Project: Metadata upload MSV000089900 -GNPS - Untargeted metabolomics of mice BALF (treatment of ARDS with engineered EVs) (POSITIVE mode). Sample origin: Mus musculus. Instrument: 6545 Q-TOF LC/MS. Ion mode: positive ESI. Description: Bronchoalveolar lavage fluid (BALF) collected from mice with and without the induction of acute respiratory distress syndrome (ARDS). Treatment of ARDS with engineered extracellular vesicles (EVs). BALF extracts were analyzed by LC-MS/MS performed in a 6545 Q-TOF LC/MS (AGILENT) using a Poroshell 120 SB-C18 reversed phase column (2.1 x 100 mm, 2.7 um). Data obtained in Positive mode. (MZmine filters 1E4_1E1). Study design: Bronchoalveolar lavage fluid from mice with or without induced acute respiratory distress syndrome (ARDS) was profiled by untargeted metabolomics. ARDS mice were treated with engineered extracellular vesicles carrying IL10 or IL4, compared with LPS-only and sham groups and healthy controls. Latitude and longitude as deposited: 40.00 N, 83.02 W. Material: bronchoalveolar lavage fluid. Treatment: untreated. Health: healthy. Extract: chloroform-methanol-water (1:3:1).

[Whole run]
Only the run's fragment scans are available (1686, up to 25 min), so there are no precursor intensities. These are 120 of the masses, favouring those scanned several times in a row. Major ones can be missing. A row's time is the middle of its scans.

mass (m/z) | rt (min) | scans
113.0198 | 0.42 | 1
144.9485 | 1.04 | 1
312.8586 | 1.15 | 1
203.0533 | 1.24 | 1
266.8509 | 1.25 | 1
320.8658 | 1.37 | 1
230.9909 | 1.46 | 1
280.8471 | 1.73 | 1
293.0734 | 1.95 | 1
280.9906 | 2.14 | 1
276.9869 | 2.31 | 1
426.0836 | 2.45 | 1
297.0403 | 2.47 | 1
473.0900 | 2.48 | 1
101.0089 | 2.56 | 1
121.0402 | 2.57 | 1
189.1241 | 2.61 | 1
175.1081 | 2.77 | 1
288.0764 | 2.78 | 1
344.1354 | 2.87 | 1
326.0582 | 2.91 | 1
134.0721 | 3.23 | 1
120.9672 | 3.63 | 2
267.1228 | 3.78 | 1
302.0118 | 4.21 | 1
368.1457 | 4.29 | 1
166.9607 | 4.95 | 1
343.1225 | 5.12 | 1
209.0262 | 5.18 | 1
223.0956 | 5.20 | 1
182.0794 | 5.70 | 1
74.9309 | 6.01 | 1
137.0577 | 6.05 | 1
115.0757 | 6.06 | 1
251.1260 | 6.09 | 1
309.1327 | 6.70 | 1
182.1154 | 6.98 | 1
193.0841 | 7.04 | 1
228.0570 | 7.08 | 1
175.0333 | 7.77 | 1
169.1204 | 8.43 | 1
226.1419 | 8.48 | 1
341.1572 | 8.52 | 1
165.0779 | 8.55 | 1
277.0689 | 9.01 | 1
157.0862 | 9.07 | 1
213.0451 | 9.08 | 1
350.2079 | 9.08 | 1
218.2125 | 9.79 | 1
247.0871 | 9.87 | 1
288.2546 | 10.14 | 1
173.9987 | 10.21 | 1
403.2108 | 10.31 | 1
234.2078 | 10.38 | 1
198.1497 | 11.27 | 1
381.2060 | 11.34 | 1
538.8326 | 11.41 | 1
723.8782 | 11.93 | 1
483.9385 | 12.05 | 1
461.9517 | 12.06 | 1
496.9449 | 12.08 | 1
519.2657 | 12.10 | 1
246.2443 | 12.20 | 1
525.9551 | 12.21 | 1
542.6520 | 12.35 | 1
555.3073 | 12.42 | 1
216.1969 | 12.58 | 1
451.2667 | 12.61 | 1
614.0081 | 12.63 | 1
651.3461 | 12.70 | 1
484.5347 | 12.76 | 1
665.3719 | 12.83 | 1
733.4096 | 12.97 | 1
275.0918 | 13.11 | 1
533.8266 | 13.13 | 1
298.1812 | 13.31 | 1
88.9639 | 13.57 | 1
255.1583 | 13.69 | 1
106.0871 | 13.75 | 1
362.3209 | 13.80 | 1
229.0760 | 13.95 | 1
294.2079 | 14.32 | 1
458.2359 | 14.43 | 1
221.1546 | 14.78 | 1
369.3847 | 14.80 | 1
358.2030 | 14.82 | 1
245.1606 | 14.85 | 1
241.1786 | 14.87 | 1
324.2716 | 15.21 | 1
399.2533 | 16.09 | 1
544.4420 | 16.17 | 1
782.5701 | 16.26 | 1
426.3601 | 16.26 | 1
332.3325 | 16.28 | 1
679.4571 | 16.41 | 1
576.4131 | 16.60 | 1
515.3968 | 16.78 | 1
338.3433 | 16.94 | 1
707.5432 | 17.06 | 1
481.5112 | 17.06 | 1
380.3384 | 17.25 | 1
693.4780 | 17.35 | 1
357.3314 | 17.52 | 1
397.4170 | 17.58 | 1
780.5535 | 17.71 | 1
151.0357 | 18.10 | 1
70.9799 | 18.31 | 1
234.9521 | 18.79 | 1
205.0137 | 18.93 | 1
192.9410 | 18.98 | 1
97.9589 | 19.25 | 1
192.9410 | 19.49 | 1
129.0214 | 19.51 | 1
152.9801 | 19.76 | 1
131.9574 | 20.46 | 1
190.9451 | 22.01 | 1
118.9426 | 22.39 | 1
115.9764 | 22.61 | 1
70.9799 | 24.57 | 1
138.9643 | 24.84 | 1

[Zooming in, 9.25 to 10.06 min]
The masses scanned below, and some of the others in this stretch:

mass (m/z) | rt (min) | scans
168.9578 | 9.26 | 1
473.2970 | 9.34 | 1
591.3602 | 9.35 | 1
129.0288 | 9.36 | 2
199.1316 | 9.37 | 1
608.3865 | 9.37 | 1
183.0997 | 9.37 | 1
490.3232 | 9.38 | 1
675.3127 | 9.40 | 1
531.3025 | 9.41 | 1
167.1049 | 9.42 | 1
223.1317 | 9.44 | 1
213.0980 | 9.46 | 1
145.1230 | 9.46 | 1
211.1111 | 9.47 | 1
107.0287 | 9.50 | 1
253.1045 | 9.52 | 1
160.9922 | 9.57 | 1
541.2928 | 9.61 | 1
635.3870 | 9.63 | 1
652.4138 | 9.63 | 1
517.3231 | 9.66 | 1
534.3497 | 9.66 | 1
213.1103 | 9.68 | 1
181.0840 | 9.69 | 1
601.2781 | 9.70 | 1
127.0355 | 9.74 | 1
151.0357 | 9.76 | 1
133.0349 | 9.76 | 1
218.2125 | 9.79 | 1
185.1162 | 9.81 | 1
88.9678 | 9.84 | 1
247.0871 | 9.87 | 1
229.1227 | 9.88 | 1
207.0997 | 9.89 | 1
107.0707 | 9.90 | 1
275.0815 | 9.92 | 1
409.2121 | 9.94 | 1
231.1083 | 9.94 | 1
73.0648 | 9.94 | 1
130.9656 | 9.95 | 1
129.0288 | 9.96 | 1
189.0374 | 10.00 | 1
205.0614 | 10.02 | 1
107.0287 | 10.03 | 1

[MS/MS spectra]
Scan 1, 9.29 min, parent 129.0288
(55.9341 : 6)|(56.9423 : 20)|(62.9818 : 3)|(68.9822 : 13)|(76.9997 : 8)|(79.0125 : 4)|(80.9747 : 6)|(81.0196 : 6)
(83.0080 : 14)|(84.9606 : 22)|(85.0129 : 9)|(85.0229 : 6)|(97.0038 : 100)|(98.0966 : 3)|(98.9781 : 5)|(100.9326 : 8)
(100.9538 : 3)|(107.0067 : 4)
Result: Likely inorganic or metal-containing ion. A better scan would help confirm this. Estimated probability 0.78.

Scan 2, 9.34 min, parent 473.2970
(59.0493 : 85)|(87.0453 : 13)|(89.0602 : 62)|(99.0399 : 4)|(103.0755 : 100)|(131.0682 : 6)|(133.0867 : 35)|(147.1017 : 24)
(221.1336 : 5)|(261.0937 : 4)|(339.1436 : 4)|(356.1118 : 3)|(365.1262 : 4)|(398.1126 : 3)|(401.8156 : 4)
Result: [M+H]+ of C21H44O11; best candidate, uncertain: COCCOCCOCCOCCOCCOCCOCCOCCOCCOCCO. Estimated probability 0.52.
Ranked candidates for C21H44O11 [M+H]+:
- COCCOCCOCCOCCOCCOCCOCCOCCOCCOCCO (52%)
- not listed (48%)
Annotated peaks:
- 59.0493: C3H7O+
- 89.0602: C4H9O2+
- 103.0755: C5H11O2+
- 133.0867: C6H13O3+
- 147.1017: C7H15O3+
- 221.1336: C17H17+

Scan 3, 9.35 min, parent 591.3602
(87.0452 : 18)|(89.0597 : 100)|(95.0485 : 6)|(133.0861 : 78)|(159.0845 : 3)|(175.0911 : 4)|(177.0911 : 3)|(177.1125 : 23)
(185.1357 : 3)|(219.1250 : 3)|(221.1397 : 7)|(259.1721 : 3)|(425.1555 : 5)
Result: [M+H]+ of C26H54O14; best candidate, uncertain: HO-PEG13-OH, OCCOCCOCCOCCOCCOCCOCCOCCOCCOCCOCCOCCOCCO. A better scan would help confirm this. Estimated probability 0.56.
Ranked candidates for C26H54O14 [M+H]+:
- HO-PEG13-OH, OCCOCCOCCOCCOCCOCCOCCOCCOCCOCCOCCOCCOCCO (56%)
- not listed (44%)
Annotated peaks:
- 87.0452: C4H7O2+
- 89.0597: C4H9O2+
- 95.0485: C6H7O+
- 133.0861: C6H13O3+
- 177.1125: C8H17O4+
- 221.1397: C10H21O5+

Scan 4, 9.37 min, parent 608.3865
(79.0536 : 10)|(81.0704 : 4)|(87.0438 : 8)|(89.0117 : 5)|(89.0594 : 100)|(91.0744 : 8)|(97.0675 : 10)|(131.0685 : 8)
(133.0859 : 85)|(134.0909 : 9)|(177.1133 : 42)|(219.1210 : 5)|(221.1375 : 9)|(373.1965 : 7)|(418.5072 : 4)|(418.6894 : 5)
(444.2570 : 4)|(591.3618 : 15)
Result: Appears at about the same time as scan 3, and together they fit one molecule, C26H54O14, as [M+H]+ there and [M+NH4]+ here. HO-PEG13-OH, OCCOCCOCCOCCOCCOCCOCCOCCOCCOCCOCCOCCOCCO; C26H54O14, [M+NH4]+. No standard was run. Estimated probability 0.92. Class: Organooxygen compounds.
Ranked candidates for C26H54O14 [M+NH4]+:
- HO-PEG13-OH, OCCOCCOCCOCCOCCOCCOCCOCCOCCOCCOCCOCCOCCO (92%)
- not listed (8%)
Annotated peaks:
- 79.0536: C6H7+
- 81.0704: C6H9+
- 87.0438: C4H7O2+
- 89.0594: C4H9O2+ from *CCOCCO
- 133.0859: C6H13O3+ from *CCOCCOCCO
- 177.1133: C8H17O4+ from *CCOCCOCCOCCO
- 591.3618: C26H55O14+ (NH3 lost)

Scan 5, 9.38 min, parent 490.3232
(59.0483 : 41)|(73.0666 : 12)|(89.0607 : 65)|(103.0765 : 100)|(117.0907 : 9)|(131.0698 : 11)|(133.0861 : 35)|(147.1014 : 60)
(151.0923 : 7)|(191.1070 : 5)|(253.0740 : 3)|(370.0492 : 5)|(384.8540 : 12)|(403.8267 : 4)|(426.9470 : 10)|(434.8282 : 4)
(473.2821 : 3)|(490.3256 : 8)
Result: Elutes with scan 2, and together they fit one molecule, C21H44O11, as [M+H]+ there and [M+NH4]+ here. That would make the ion C21H48NO11+.
Annotated peaks:
- 59.0483: C3H7O+
- 89.0607: C4H9O2+
- 103.0765: C5H11O2+
- 117.0907: C6H13O2+
- 131.0698: C6H11O3+
- 133.0861: C6H13O3+
- 147.1014: C7H15O3+
- 191.1070: C12H15O2+
- 490.3256: C21H48NO11+ precursor

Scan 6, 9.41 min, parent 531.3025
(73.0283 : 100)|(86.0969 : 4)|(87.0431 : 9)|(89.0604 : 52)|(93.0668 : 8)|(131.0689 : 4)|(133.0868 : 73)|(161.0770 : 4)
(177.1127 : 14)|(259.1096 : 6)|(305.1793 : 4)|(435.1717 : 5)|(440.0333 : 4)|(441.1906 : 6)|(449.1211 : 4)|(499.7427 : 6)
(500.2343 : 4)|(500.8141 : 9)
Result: Tentative composition C23H47O13+. This ion alone may not settle the call. Estimated probability 0.83.
Annotated peaks:
- 73.0283: C3H5O2+
- 89.0604: C4H9O2+
- 133.0868: C6H13O3+
- 177.1127: C8H17O4+

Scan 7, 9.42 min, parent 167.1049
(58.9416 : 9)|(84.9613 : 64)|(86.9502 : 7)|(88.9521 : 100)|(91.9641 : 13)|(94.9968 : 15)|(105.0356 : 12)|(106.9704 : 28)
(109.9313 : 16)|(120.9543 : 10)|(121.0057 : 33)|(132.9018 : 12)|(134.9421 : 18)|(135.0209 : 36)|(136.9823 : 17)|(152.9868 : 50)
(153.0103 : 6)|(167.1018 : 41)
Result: The ion is C8H16NaO2+. This ion alone may not settle the call. Much of the strong signal is not assigned to this ion.

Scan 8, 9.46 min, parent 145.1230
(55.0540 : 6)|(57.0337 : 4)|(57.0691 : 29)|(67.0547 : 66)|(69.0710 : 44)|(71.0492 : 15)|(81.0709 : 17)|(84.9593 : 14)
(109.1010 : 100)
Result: Likely formula C8H16O2 ([M+H]+, ion C8H17O2+). Estimated probability 0.93.
Annotated peaks:
- 55.0540: C4H7+ (C4H10O2 lost)
- 57.0691: C4H9+ (C4H8O2 lost)
- 67.0547: C5H7+
- 69.0710: C5H9+ (C3H8O2 lost)
- 71.0492: C4H7O+ (C4H10O lost)
- 81.0709: C6H9+
- 109.1010: C8H13+ (2 H2O lost)

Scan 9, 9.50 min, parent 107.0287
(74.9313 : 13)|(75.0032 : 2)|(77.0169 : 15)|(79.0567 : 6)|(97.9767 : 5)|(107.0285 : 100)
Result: Mass differences fit CH2O to 77.0169, CH4O to 75.0032.

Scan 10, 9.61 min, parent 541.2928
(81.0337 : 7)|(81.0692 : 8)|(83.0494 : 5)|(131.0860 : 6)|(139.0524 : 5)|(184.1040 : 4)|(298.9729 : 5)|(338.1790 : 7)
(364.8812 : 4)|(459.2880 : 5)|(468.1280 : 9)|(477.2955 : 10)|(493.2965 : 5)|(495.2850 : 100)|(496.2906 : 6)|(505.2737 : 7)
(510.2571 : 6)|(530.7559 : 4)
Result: Tentative composition C30H41N2O7+. Estimated probability 0.61.
Annotated peaks:
- 81.0337: C5H5O+
- 81.0692: C6H9+
- 83.0494: C5H7O+
- 131.0860: C10H11+
- 459.2880: C26H39N2O5+ (C4H2O2 lost)
- 495.2850: C29H39N2O5+ (CH2O2 lost)

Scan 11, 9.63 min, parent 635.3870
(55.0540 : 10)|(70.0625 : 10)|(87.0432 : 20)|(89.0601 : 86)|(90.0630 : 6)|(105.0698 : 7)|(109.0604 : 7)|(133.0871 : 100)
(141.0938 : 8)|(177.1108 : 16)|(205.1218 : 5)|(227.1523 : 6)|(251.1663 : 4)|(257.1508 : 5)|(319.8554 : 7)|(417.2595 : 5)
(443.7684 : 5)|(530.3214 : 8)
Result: The ion is C28H59O15+. This ion alone may not settle the call. Estimated probability 0.91.
Annotated peaks:
- 55.0540: C4H7+
- 89.0601: C4H9O2+
- 105.0698: C8H9+
- 133.0871: C6H13O3+
- 205.1218: C13H17O2+

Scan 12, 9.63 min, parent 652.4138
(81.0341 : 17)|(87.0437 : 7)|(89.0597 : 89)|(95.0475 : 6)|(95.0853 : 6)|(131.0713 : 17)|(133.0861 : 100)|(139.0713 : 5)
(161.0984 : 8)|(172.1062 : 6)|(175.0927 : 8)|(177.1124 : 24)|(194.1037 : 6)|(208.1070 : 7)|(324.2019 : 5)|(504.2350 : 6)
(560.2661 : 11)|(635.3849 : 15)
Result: [M+NH4]+ of C28H58O15; probably HO-PEG14-OH, OCCOCCOCCOCCOCCOCCOCCOCCOCCOCCOCCOCCOCCOCCO or a near isomer. Estimated probability 0.73. Class: Organooxygen compounds.
Ranked candidates for C28H58O15 [M+NH4]+:
- HO-PEG14-OH, OCCOCCOCCOCCOCCOCCOCCOCCOCCOCCOCCOCCOCCOCCO (41%)
- not listed (59%)
Annotated peaks:
- 81.0341: C5H5O+
- 87.0437: C4H7O2+
- 89.0597: C4H9O2+
- 95.0853: C7H11+
- 131.0713: C6H11O3+
- 133.0861: C6H13O3+
- 177.1124: C8H17O4+
- 194.1037: C7H16NO5+
- 324.2019: C14H30NO7+
- 635.3849: C28H59O15+ (NH3 lost)

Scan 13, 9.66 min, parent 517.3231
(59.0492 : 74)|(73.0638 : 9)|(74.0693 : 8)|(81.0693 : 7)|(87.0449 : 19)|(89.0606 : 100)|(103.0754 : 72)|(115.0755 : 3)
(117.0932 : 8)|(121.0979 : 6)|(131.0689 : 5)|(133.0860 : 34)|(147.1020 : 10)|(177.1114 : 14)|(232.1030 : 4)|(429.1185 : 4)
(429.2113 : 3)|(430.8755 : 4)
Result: [M+H]+ of C23H48O12; best candidate, uncertain: COCCOCCOCCOCCOCCOCCOCCOCCOCCOCCOCCO. Estimated probability 0.63. Class: Organooxygen compounds.
Ranked candidates for C23H48O12 [M+H]+:
- COCCOCCOCCOCCOCCOCCOCCOCCOCCOCCOCCO (63%)
- not listed (37%)
Annotated peaks:
- 59.0492: C3H7O+
- 81.0693: C6H9+
- 87.0449: C4H7O2+
- 89.0606: C4H9O2+
- 103.0754: C5H11O2+
- 133.0860: C6H13O3+
- 147.1020: C7H15O3+

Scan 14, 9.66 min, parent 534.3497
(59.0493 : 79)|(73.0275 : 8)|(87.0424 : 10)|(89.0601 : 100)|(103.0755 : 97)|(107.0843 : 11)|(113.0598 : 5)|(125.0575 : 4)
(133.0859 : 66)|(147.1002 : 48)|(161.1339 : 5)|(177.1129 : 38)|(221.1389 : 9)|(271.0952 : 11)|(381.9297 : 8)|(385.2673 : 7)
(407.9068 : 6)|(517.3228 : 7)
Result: Elutes with scan 13, and the two masses fit one molecule, C23H48O12, as [M+H]+ there and [M+NH4]+ here. [M+NH4]+ of C23H48O12, probably COCCOCCOCCOCCOCCOCCOCCOCCOCCOCCOCCO. Estimated probability 0.71. Class: Organooxygen compounds.
Ranked candidates for C23H48O12 [M+NH4]+:
- COCCOCCOCCOCCOCCOCCOCCOCCOCCOCCOCCO (71%)
- not listed (29%)
Annotated peaks:
- 59.0493: C3H7O+
- 89.0601: C4H9O2+
- 103.0755: C5H11O2+ from *CCOCCOC
- 113.0598: C6H9O2+
- 133.0859: C6H13O3+
- 177.1129: C8H17O4+
- 221.1389: C10H21O5+
- 517.3228: C23H49O12+ (NH3 lost)

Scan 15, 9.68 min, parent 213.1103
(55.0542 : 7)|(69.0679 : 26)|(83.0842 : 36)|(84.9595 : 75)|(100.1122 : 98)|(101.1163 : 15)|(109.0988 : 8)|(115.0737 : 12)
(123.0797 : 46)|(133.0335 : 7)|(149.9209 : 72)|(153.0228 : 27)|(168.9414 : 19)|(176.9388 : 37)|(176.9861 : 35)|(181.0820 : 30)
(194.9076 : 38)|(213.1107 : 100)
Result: Tentative composition C9H18NaO4+. This ion alone may not settle the call. Much of the strong signal is not assigned to this ion.

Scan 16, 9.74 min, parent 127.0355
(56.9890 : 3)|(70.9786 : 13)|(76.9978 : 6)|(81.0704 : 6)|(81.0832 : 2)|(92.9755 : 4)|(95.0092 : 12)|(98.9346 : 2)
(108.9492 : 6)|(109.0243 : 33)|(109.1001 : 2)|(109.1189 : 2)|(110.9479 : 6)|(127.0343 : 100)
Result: Reads as magnesium adduct ion (MgC3H7N2O2+). A better scan would help confirm this. Estimated probability 0.69.

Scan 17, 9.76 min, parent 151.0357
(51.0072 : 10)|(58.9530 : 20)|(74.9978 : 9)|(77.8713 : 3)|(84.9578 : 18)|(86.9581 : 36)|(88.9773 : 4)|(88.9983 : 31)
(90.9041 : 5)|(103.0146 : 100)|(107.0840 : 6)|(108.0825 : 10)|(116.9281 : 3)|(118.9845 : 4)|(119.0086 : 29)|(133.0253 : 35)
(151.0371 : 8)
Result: Mass differences fit H2O to 133.0253, CH4O to 119.0086.

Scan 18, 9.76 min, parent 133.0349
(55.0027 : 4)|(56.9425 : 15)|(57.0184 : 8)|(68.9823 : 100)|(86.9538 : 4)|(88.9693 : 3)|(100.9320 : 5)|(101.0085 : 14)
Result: Reads as magnesium adduct ion (MgC3H9O4+). Estimated probability 0.74.

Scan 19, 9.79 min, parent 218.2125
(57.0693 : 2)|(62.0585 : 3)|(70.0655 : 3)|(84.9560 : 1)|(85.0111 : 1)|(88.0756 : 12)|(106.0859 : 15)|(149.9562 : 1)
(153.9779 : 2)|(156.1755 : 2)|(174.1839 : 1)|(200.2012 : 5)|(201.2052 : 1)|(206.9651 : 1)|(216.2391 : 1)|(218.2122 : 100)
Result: [M+H]+ of C12H27NO2; best candidate, uncertain: 2-[2-hydroxyethyl(octyl)amino]ethanol, CCCCCCCCN(CCO)CCO. Estimated probability 0.55. Class: Organonitrogen compounds.
Ranked candidates:
- 2-[2-hydroxyethyl(octyl)amino]ethanol, CCCCCCCCN(CCO)CCO as [M+H]+ (55%)
- Dodecanoic acid, CCCCCCCCCCCC(=O)O as [M+NH4]+ (7%)
- not listed (38%)
Annotated peaks:
- 57.0693: C4H9+
- 70.0655: C4H8N+
- 88.0756: C4H10NO+
- 106.0859: C4H12NO2+
- 156.1755: C10H22N+ (C2H6O2 lost)
- 200.2012: C12H26NO+ (H2O lost)
- 218.2122: C12H28NO2+ precursor

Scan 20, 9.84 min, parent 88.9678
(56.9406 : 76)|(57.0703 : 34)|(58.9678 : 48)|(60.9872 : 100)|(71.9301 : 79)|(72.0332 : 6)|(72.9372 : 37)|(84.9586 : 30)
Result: Likely inorganic or metal-containing ion. Estimated probability 0.80.

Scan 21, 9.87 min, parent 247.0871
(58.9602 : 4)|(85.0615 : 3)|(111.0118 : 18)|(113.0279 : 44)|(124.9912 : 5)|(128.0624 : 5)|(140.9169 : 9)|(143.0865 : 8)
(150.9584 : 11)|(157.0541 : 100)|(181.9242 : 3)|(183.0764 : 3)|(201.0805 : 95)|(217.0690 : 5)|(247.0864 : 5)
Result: Reads as calcium adduct ion (CaC9H19O5+). Estimated probability 0.79.

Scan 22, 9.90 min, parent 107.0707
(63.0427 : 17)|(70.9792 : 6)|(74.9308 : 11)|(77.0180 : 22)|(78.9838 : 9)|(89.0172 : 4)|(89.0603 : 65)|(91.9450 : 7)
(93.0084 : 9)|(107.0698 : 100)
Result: [M+H]+ of C4H10O3, probably Diethylene glycol, OCCOCCO.

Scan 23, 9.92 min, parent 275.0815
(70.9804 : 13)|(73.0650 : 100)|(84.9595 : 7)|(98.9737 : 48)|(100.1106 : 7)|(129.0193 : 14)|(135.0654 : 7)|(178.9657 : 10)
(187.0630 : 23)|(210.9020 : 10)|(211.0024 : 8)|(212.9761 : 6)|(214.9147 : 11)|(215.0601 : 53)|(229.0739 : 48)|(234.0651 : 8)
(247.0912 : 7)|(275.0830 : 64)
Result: Reads as calcium adduct ion (CaC10H19O6+). Estimated probability 0.63.

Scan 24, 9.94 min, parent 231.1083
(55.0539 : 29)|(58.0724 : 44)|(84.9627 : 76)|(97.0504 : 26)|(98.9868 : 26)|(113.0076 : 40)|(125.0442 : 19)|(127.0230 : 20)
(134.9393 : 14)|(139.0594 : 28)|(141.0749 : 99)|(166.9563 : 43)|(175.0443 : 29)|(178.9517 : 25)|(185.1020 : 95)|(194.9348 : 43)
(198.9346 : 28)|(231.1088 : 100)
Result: Mass differences fit CH2O2 to 185.1020, C4H8 to 175.0443.

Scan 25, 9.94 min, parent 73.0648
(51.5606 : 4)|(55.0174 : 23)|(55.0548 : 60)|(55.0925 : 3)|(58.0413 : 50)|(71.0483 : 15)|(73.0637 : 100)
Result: Likely formula C4H8O ([M+H]+, ion C4H9O+). Estimated probability 0.99. Class: Organooxygen compounds.
Ranked candidates for C4H8O [M+H]+:
- 3-methoxyprop-1-ene, C=CCOC (19%)
- Methallyl alcohol, C=C(C)CO (4%)
- not listed (77%)
Annotated peaks:
- 55.0548: C4H7+ (H2O lost)

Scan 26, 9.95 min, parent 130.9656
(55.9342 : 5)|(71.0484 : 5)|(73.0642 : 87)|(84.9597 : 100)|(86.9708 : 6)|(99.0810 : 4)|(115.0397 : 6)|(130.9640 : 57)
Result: Mass differences fit CH2O2 to 84.9597.

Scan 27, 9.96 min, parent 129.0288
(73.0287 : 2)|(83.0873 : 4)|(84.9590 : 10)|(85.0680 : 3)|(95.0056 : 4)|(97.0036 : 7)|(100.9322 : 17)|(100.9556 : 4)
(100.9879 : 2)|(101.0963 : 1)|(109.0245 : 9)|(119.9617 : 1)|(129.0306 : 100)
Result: Likely inorganic or metal-containing ion. A better scan would help confirm this. Estimated probability 0.78.

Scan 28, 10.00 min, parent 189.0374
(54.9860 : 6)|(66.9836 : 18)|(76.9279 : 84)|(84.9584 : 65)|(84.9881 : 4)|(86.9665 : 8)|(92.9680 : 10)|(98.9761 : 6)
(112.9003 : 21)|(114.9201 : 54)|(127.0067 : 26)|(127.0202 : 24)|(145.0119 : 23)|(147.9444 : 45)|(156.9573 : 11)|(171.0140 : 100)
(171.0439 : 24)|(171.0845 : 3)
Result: Likely inorganic or metal-containing ion. Estimated probability 0.65.

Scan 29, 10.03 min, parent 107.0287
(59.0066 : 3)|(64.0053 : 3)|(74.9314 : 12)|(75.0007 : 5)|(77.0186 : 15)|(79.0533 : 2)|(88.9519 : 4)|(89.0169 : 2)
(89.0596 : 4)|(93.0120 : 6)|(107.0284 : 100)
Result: Mass differences fit H2O to 89.0169, CH2O to 77.0186.

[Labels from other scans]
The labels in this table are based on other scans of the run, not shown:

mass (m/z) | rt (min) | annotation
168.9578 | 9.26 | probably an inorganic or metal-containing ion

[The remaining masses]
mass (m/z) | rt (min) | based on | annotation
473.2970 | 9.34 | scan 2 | tentatively COCCOCCOCCOCCOCCOCCOCCOCCOCCOCCO, C21H44O11 [M+H]+, usually a lab contaminant
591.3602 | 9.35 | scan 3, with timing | probably [M+H]+ of the molecule that gives 608.3865 (HO-PEG13-OH), usually a lab contaminant
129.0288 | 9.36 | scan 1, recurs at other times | probably an inorganic or metal-containing ion (perhaps background, or a peak's tail)
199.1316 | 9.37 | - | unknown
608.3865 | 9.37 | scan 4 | HO-PEG13-OH, C26H54O14 [M+NH4]+, usually a lab contaminant
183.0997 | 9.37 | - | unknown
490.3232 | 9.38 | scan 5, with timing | probably [M+NH4]+ of the molecule that gives 473.2970 (tentatively COCCOCCOCCOCCOCCOCCOCCOCCOCCOCCO), usually a lab contaminant
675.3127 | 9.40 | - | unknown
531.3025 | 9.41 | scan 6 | tentatively C23H47O13+, in a PEG-type series, so probably a contaminant
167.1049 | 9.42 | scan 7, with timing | probably [M+Na]+ of the molecule that gives 145.1230 (C8H16O2)
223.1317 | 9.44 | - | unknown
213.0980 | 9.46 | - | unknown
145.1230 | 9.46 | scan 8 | probably C8H16O2 [M+H]+
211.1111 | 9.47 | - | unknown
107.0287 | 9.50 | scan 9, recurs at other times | unknown (perhaps background, or a peak's tail)
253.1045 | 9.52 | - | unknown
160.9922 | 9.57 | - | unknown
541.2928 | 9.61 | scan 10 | tentatively C30H41N2O7+
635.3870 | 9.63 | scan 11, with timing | probably [M+H]+ of the molecule that gives 652.4138 (likely HO-PEG14-OH or an isomer), usually a lab contaminant
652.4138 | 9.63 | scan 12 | likely HO-PEG14-OH or an isomer, C28H58O15 [M+NH4]+, usually a lab contaminant
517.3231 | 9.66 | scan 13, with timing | probably [M+H]+ of the molecule that gives 534.3497 (likely COCCOCCOCCOCCOCCOCCOCCOCCOCCOCCOCCO), usually a lab contaminant
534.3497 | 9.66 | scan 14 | likely COCCOCCOCCOCCOCCOCCOCCOCCOCCOCCOCCO, C23H48O12 [M+NH4]+, usually a lab contaminant
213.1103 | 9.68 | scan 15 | tentatively C9H18NaO4+ (the spectrum may be mixed)
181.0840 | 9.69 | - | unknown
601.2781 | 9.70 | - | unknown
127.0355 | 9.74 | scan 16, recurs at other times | probably a magnesium adduct ion (perhaps background, or a peak's tail)
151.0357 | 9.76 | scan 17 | unknown
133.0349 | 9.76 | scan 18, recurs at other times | probably a magnesium adduct ion (perhaps background, or a peak's tail)
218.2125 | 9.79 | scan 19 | tentatively 2-[2-hydroxyethyl(octyl)amino]ethanol, C12H27NO2 [M+H]+, usually a lab contaminant
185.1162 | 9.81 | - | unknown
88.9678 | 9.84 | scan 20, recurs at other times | probably an inorganic or metal-containing ion (perhaps background, or a peak's tail)
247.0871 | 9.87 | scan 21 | probably a calcium adduct ion
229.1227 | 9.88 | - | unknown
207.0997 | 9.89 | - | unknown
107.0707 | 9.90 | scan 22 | likely Diethylene glycol, C4H10O3 [M+H]+, usually a lab contaminant
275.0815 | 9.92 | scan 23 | probably a calcium adduct ion
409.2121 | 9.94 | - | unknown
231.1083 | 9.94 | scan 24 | unknown
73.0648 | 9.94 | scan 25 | probably C4H8O [M+H]+
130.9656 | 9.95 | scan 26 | unknown
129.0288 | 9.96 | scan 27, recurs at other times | probably an inorganic or metal-containing ion (perhaps background, or a peak's tail)
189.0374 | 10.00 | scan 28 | probably an inorganic or metal-containing ion
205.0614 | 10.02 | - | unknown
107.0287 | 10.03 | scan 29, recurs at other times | unknown (perhaps background, or a peak's tail)

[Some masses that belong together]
- At 9.34 min, 2 masses probably come from one molecule, tentatively COCCOCCOCCOCCOCCOCCOCCOCCOCCOCCO (C21H44O11), usually a lab contaminant: 473.2970 [M+H]+ and 490.3232 [M+NH4]+.
- At 9.37 min, 2 masses probably come from one molecule, HO-PEG13-OH (C26H54O14), usually a lab contaminant: 608.3865 [M+NH4]+ and 591.3602 [M+H]+.
- At 9.46 min, 2 masses probably come from one molecule, C8H16O2: 145.1230 [M+H]+ and 167.1049 [M+Na]+.
- At 9.63 min, 2 masses probably come from one molecule, likely HO-PEG14-OH or an isomer (C28H58O15), usually a lab contaminant: 652.4138 [M+NH4]+ and 635.3870 [M+H]+.
- At 9.66 min, 2 masses probably come from one molecule, likely COCCOCCOCCOCCOCCOCCOCCOCCOCCOCCOCCO (C23H48O12), usually a lab contaminant: 534.3497 [M+NH4]+ and 517.3231 [M+H]+.